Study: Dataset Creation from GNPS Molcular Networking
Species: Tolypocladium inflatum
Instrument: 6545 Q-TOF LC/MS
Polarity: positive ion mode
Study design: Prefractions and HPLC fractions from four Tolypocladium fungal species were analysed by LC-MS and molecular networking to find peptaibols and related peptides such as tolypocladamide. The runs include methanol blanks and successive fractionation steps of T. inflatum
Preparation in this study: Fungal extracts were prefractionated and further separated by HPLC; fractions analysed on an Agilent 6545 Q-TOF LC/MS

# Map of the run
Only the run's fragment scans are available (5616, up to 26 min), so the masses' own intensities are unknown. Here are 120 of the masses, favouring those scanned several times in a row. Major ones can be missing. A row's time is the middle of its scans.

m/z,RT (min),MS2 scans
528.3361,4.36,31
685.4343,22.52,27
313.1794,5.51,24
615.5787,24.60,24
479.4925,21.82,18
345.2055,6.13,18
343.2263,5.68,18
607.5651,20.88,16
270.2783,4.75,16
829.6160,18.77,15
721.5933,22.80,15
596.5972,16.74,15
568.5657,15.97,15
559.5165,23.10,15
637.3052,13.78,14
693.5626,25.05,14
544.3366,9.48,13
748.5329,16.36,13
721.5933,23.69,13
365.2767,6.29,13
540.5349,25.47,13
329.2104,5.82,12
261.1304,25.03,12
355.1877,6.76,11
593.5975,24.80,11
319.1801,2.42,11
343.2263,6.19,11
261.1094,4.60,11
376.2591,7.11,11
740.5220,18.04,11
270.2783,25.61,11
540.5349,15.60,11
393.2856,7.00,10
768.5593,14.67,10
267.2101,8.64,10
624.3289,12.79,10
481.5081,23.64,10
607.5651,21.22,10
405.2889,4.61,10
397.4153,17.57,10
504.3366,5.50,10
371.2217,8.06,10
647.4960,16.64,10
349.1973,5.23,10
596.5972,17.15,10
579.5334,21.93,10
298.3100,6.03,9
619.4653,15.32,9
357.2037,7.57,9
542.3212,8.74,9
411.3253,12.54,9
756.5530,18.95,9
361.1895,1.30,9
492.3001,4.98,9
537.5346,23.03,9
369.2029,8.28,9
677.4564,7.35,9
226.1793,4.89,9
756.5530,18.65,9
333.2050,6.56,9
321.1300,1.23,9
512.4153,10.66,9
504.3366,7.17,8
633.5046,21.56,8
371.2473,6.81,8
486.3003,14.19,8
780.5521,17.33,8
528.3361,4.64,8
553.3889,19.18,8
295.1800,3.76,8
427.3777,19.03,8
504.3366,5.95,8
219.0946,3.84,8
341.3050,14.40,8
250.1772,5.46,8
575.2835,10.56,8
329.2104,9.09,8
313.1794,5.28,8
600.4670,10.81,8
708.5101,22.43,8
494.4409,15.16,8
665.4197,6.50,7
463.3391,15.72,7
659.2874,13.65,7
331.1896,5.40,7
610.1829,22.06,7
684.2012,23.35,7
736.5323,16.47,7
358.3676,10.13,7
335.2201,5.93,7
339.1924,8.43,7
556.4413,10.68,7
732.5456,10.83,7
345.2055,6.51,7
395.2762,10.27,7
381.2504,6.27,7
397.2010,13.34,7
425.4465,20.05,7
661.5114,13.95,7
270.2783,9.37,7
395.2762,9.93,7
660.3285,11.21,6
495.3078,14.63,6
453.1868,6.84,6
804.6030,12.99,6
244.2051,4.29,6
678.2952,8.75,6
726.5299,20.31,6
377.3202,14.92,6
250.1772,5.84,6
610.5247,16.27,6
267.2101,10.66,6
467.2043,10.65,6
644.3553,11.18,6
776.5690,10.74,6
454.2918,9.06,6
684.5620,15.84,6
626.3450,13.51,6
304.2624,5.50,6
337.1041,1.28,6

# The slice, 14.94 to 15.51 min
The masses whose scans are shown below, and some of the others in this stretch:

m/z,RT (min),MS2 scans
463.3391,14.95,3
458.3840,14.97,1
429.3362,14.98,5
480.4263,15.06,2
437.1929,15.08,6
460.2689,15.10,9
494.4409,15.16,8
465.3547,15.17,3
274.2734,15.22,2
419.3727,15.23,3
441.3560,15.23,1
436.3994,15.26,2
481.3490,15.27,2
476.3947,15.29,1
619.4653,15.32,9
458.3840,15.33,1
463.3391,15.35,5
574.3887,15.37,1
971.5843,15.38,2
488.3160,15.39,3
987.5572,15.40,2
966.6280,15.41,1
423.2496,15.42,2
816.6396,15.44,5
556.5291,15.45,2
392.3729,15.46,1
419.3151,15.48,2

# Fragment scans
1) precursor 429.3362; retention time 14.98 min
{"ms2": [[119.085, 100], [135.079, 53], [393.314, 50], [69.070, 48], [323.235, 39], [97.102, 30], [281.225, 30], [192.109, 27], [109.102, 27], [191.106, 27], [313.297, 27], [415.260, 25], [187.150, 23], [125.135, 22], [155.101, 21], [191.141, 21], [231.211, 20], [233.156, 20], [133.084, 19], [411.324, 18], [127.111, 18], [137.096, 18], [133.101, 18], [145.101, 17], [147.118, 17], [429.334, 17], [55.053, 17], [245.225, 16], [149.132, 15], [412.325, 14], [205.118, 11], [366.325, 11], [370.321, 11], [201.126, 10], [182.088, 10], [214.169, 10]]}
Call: Tentative composition C28H45O3+.
Fragment ions: 429.334 C28H45O3+ precursor; 393.314 C28H41O+; 231.211 C17H27+; 201.126 C14H17O+; 191.106 C12H15O2+; 149.132 C11H17+; 145.101 C11H13+; 137.096 C9H13O+; 135.079 C9H11O+; 133.101 C10H13+; 127.111 C8H15O+; 119.085 C9H11+; 97.102 C7H13+; 69.070 C5H9+

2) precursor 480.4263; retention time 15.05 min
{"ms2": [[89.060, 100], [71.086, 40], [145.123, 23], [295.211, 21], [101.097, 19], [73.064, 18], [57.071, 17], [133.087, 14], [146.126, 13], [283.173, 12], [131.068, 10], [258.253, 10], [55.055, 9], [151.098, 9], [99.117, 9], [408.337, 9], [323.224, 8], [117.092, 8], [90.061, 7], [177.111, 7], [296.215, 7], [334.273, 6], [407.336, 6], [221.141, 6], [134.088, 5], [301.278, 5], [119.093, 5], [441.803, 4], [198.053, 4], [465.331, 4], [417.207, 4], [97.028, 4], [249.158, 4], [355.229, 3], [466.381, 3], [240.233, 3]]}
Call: [M+NH4]+ of C26H54O6; a weak lead is CCCCCCCCCCCCOCCOCCOCCOCCOCCOCCCC or something close to it. Class: Organooxygen compounds.
Fragment ions: 407.336 C22H47O6+; 295.211 C14H31O6+; 145.123 C8H17O2+; 117.092 C6H13O2+; 99.117 C7H15+; 73.064 C4H9O+; 71.086 C5H11+; 55.055 C4H7+

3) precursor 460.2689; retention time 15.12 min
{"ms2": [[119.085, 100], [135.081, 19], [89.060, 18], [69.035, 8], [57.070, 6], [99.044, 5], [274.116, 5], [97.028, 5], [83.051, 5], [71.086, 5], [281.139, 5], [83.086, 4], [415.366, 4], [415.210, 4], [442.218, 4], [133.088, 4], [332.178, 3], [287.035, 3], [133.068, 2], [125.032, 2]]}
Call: Ion formula C26H38NO6+; adduct and structure open. This scan alone may not settle the call.
Fragment ions: 415.210 C24H31O6+; 135.081 C9H11O+; 119.085 C9H11+; 99.044 C5H7O2+; 97.028 C5H5O2+; 83.086 C6H11+; 71.086 C5H11+; 57.070 C4H9+

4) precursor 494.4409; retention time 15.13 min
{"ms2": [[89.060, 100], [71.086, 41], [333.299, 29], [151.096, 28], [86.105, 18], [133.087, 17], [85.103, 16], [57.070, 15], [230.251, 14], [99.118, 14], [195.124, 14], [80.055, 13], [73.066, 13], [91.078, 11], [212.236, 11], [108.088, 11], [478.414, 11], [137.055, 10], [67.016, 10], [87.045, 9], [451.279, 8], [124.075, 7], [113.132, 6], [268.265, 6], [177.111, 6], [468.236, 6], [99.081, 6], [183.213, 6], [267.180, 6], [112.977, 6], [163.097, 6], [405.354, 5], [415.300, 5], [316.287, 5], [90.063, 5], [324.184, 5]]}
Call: Tentative composition C27H60NO6+.
Possible structures for C27H56O6 [M+NH4]+ (probability): 0.29 CCCCCCCCCCCCCCCCCOCCOCCOCCOCCOCCO; 0.04 CCCCCCCCCCCCCCCCCCOCC(O)COCCOCCOCCO; 0.67 not listed
Fragment ions: 333.299 C19H41O4+; 267.180 C12H27O6+; 212.236 C14H30N+; 151.096 C6H15O4+; 113.132 C8H17+; 99.081 C6H11O+; 87.045 C4H7O2+; 57.070 C4H9+

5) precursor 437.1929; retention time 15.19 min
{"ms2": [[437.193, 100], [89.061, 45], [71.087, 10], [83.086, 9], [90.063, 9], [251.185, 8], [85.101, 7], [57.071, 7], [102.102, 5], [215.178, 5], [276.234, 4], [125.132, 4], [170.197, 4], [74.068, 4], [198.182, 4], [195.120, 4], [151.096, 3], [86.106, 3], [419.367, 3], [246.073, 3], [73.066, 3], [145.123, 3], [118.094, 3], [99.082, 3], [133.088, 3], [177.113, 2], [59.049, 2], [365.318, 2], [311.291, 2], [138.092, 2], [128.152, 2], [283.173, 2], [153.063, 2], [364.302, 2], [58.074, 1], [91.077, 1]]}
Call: Ion formula C24H30NaO6+; adduct and structure open. This scan alone may not settle the call.

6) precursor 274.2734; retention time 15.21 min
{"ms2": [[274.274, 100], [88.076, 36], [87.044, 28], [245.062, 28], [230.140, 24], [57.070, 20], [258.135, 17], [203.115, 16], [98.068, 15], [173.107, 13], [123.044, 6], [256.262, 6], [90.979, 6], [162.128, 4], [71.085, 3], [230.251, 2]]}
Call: Ion formula C16H36NO2+; adduct and structure open.

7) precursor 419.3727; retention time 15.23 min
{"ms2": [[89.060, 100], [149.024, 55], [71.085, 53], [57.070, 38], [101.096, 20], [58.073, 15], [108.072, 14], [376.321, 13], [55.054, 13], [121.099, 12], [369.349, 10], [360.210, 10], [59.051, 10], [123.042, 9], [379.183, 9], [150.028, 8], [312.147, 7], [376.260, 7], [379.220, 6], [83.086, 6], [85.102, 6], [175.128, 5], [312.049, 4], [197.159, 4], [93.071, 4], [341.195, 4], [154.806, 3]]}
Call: Ion C24H51O5+, likely [M+H]+ of C24H50O5; structure open.
Possible structures for C24H50O5 [M+H]+ (probability): 0.38 2-[2-[2-(2-hexadecoxyethoxy)ethoxy]ethoxy]ethanol, CCCCCCCCCCCCCCCCOCCOCCOCCOCCO; 0.04 1-[2-[2-[2-(2-octoxyethoxy)ethoxy]ethoxy]ethoxy]octane, CCCCCCCCOCCOCCOCCOCCOCCCCCCCC; 0.58 not listed
Fragment ions: 101.096 C6H13O+; 85.102 C6H13+; 83.086 C6H11+; 71.085 C5H11+; 57.070 C4H9+; 55.054 C4H7+

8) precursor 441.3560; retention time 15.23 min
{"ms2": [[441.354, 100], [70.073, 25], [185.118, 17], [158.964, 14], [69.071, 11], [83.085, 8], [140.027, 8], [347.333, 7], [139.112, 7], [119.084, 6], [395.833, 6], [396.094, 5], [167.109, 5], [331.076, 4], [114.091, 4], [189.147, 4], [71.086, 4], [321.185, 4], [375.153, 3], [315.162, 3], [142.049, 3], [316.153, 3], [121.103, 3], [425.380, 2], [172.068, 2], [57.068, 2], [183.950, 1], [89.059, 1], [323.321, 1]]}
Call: Appears at about the same time as scan 7, and the two masses fit one molecule, C24H50O5, as [M+H]+ there and [M+Na]+ here. So this ion is probably C24H50NaO5+.

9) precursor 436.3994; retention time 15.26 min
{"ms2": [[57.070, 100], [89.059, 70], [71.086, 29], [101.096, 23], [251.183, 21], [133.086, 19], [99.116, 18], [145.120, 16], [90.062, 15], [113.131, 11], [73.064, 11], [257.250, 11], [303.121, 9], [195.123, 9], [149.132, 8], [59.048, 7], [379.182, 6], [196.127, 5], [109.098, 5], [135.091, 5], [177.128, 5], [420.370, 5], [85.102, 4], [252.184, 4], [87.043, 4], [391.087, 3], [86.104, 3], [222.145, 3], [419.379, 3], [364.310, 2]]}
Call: Comes out with scan 7, and the two masses fit one molecule, C24H50O5, as [M+H]+ there and [M+NH4]+ here. [M+NH4]+ of C24H50O5; a weak lead is 1-[2-[2-[2-(2-butoxyethoxy)ethoxy]ethoxy]ethoxy]dodecane, CCCCCCCCCCCCOCCOCCOCCOCCOCCCC or something close to it. Class: Organooxygen compounds.
Fragment ions: 195.123 C8H19O5+; 177.128 C12H17O+; 149.132 C11H17+; 113.131 C8H17+; 101.096 C6H13O+; 99.116 C7H15+; 73.064 C4H9O+; 71.086 C5H11+; 59.048 C3H7O+; 57.070 C4H9+

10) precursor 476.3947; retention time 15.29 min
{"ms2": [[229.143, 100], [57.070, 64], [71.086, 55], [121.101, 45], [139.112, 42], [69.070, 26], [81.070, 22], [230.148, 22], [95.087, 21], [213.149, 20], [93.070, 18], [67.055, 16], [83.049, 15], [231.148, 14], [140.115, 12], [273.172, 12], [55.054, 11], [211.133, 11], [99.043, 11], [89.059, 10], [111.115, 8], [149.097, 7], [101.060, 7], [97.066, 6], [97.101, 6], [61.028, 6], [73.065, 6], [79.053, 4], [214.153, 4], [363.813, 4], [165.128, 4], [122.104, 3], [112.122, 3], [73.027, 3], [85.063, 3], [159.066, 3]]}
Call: [M+NH4]+ of C26H50O6; a weak lead is bis(2-hexoxyethyl) decanedioate, CCCCCCOCCOC(=O)CCCCCCCCC(=O)OCCOCCCCCC or something close to it.
Fragment ions: 229.143 C12H21O4+; 213.149 C12H21O3+; 211.133 C12H19O3+; 139.112 C9H15O+; 121.101 C9H13+; 101.060 C5H9O2+; 99.043 C5H7O2+; 97.101 C7H13+; 93.070 C7H9+; 83.049 C5H7O+; 81.070 C6H9+; 79.053 C6H7+; 73.065 C4H9O+; 71.086 C5H11+; 69.070 C5H9+; 67.055 C5H7+; 61.028 C2H5O2+; 57.070 C4H9+; 55.054 C4H7+

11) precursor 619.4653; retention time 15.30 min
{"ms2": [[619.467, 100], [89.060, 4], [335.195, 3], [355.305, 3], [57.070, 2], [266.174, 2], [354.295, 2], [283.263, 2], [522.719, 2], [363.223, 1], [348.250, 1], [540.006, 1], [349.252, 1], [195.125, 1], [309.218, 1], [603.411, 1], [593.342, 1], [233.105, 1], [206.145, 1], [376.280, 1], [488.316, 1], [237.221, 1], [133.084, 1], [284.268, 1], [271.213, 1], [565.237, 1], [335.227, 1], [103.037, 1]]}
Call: Ion C34H64N2NaO6+, likely [M+Na]+ of C34H64N2O6; structure open. This scan alone may not settle the call.
Fragment ions: 619.467 C34H64N2NaO6+ precursor; 348.250 C19H35NNaO3+; 335.195 C18H27N2O4+; 283.263 C18H35O2+; 266.174 C15H24NO3+; 237.221 C16H29O+; 195.125 C11H17NO2+•; 57.070 C4H9+

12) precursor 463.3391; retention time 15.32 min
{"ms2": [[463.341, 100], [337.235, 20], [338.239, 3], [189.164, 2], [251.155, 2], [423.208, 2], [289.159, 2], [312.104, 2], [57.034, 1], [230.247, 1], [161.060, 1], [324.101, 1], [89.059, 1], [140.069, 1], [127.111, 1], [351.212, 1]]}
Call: Tentative composition C26H48NaO5+.
Fragment ions: 463.341 C26H48NaO5+ precursor; 337.235 C18H34NaO4+; 189.164 C14H21+; 161.060 C10H9O2+; 57.034 C3H5O+

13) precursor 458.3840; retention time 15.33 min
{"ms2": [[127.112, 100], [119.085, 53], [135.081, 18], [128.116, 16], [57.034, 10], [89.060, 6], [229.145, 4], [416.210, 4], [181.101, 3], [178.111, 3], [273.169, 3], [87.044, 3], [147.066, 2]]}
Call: Tentative composition C26H52NO5+.
Fragment ions: 135.081 C9H11O+; 127.112 C8H15O+; 119.085 C9H11+; 57.034 C3H5O+

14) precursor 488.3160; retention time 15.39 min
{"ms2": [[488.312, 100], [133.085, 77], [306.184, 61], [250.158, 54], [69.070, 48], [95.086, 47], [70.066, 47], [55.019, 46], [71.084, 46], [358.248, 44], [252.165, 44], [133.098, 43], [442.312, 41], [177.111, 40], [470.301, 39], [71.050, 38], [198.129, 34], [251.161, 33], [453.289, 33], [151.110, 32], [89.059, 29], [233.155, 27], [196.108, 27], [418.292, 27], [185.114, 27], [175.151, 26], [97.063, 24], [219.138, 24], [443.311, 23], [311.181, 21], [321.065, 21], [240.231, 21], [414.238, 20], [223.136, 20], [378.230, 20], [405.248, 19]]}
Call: Precursor loses CH2O2 to 442.312. Small ions: 89.059 C4H9O2+, 71.050 C4H7O+, 69.070 C5H9+. No formula scored well. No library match.

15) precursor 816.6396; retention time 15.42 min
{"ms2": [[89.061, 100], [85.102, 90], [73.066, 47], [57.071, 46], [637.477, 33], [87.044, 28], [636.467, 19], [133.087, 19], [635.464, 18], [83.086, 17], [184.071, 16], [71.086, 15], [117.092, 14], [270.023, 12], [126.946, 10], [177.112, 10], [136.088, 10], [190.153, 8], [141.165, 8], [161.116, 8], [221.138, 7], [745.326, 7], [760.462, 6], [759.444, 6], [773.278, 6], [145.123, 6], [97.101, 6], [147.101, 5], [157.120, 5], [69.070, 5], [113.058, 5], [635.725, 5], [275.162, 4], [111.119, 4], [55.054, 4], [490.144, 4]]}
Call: Tentative composition C42H90NO13+. This scan alone may not settle the call.

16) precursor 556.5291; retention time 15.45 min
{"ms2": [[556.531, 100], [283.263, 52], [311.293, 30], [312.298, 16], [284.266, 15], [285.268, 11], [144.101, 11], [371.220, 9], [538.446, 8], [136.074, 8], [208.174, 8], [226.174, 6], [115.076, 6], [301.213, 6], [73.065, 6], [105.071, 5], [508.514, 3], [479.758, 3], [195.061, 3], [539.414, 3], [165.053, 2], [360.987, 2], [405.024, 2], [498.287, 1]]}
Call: Tentative composition C34H70NO4+.
Possible structures for C34H66O4 [M+NH4]+ (probability): 0.17 2-hexadecanoyloxyethyl hexadecanoate, CCCCCCCCCCCCCCCC(=O)OCCOC(=O)CCCCCCCCCCCCCCC; 0.83 not listed
Fragment ions: 556.531 C34H70NO4+ precursor; 311.293 C20H39O2+; 283.263 C18H35O2+; 144.101 C7H14NO2+; 115.076 C6H11O2+; 73.065 C4H9O+

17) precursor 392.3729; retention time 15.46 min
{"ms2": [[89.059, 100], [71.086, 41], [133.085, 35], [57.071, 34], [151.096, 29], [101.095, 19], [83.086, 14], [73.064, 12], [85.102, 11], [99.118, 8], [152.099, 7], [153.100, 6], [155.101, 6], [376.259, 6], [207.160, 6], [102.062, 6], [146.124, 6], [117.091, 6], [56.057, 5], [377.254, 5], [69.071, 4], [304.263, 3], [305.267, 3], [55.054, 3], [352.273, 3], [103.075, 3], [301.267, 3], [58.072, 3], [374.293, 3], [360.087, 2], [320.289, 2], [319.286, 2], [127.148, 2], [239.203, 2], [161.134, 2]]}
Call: Tentative composition C22H50NO4+. This scan alone may not settle the call.
Possible structures for C22H46O4 [M+NH4]+ (probability): 0.29 2-[2-(2-hexadecoxyethoxy)ethoxy]ethanol, CCCCCCCCCCCCCCCCOCCOCCOCCO; 0.71 not listed
Fragment ions: 151.096 C6H15O4+; 117.091 C6H13O2+; 101.095 C6H13O+; 99.118 C7H15+; 83.086 C6H11+; 73.064 C4H9O+; 71.086 C5H11+; 57.071 C4H9+

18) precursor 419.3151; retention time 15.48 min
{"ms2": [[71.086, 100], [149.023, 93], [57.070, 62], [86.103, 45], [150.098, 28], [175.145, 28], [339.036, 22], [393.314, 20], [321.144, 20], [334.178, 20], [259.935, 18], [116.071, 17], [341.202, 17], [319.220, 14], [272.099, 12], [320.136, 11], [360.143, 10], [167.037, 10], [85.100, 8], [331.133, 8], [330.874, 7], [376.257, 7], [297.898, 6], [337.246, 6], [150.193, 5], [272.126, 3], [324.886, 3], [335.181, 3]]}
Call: Ion C26H43O4+, likely [M+H]+ of C26H42O4; structure open. Much of the strong signal is not assigned to this ion.

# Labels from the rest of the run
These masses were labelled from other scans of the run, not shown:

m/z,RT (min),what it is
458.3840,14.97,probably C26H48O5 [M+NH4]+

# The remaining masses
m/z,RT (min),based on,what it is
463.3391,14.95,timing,probably [M+Na]+ of the molecule that gives 458.3840 (C26H48O5)
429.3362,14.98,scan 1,tentatively C28H45O3+
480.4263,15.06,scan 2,"tentatively CCCCCCCCCCCCOCCOCCOCCOCCOCCOCCCC or an isomer, C26H54O6 [M+NH4]+, usually a lab contaminant"
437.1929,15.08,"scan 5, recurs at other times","probably C24H30NaO6+ (perhaps background, or a peak's tail)"
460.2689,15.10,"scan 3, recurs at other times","probably C26H38NO6+ (perhaps background, or a peak's tail)"
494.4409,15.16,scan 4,tentatively C27H60NO6+
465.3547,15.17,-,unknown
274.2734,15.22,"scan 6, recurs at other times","probably C16H36NO2+ (perhaps background, or a peak's tail)"
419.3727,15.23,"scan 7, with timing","probably [M+H]+ of the molecule that gives 436.3994 (C24H50O5), usually a lab contaminant"
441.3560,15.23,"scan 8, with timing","probably [M+Na]+ of the molecule that gives 436.3994 (C24H50O5), usually a lab contaminant"
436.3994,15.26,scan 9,"tentatively 1-[2-[2-[2-(2-butoxyethoxy)ethoxy]ethoxy]ethoxy]dodecane or an isomer, C24H50O5 [M+NH4]+, usually a lab contaminant"
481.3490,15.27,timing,probably [M+Na]+ of the molecule that gives 476.3947 (tentatively bis(2-hexoxyethyl) decanedioate or an isomer)
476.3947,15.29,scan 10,"tentatively bis(2-hexoxyethyl) decanedioate or an isomer, C26H50O6 [M+NH4]+"
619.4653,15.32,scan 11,probably C34H64N2O6 [M+Na]+
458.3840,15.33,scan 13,tentatively C26H52NO5+
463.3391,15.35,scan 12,tentatively C26H48NaO5+
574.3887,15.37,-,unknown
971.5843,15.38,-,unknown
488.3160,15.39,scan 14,unknown
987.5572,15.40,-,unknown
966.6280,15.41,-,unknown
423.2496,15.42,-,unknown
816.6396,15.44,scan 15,"tentatively C42H90NO13+, in a PEG-type series, so probably a contaminant"
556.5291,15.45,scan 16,tentatively C34H70NO4+
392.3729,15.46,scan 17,tentatively C22H50NO4+
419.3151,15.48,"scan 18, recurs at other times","probably C26H42O4 [M+H]+ (the spectrum may be mixed) (perhaps background, or a peak's tail)"

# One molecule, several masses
- At 14.97 min, 2 masses probably come from one molecule, C26H48O5: 458.3840 [M+NH4]+ and 463.3391 [M+Na]+.
- At 15.26 min, 3 masses probably come from one molecule, tentatively 1-[2-[2-[2-(2-butoxyethoxy)ethoxy]ethoxy]ethoxy]dodecane or an isomer (C24H50O5), usually a lab contaminant: 436.3994 [M+NH4]+, 419.3727 [M+H]+ and 441.3560 [M+Na]+.
- At 15.29 min, 2 masses probably come from one molecule, tentatively bis(2-hexoxyethyl) decanedioate or an isomer (C26H50O6): 476.3947 [M+NH4]+ and 481.3490 [M+Na]+.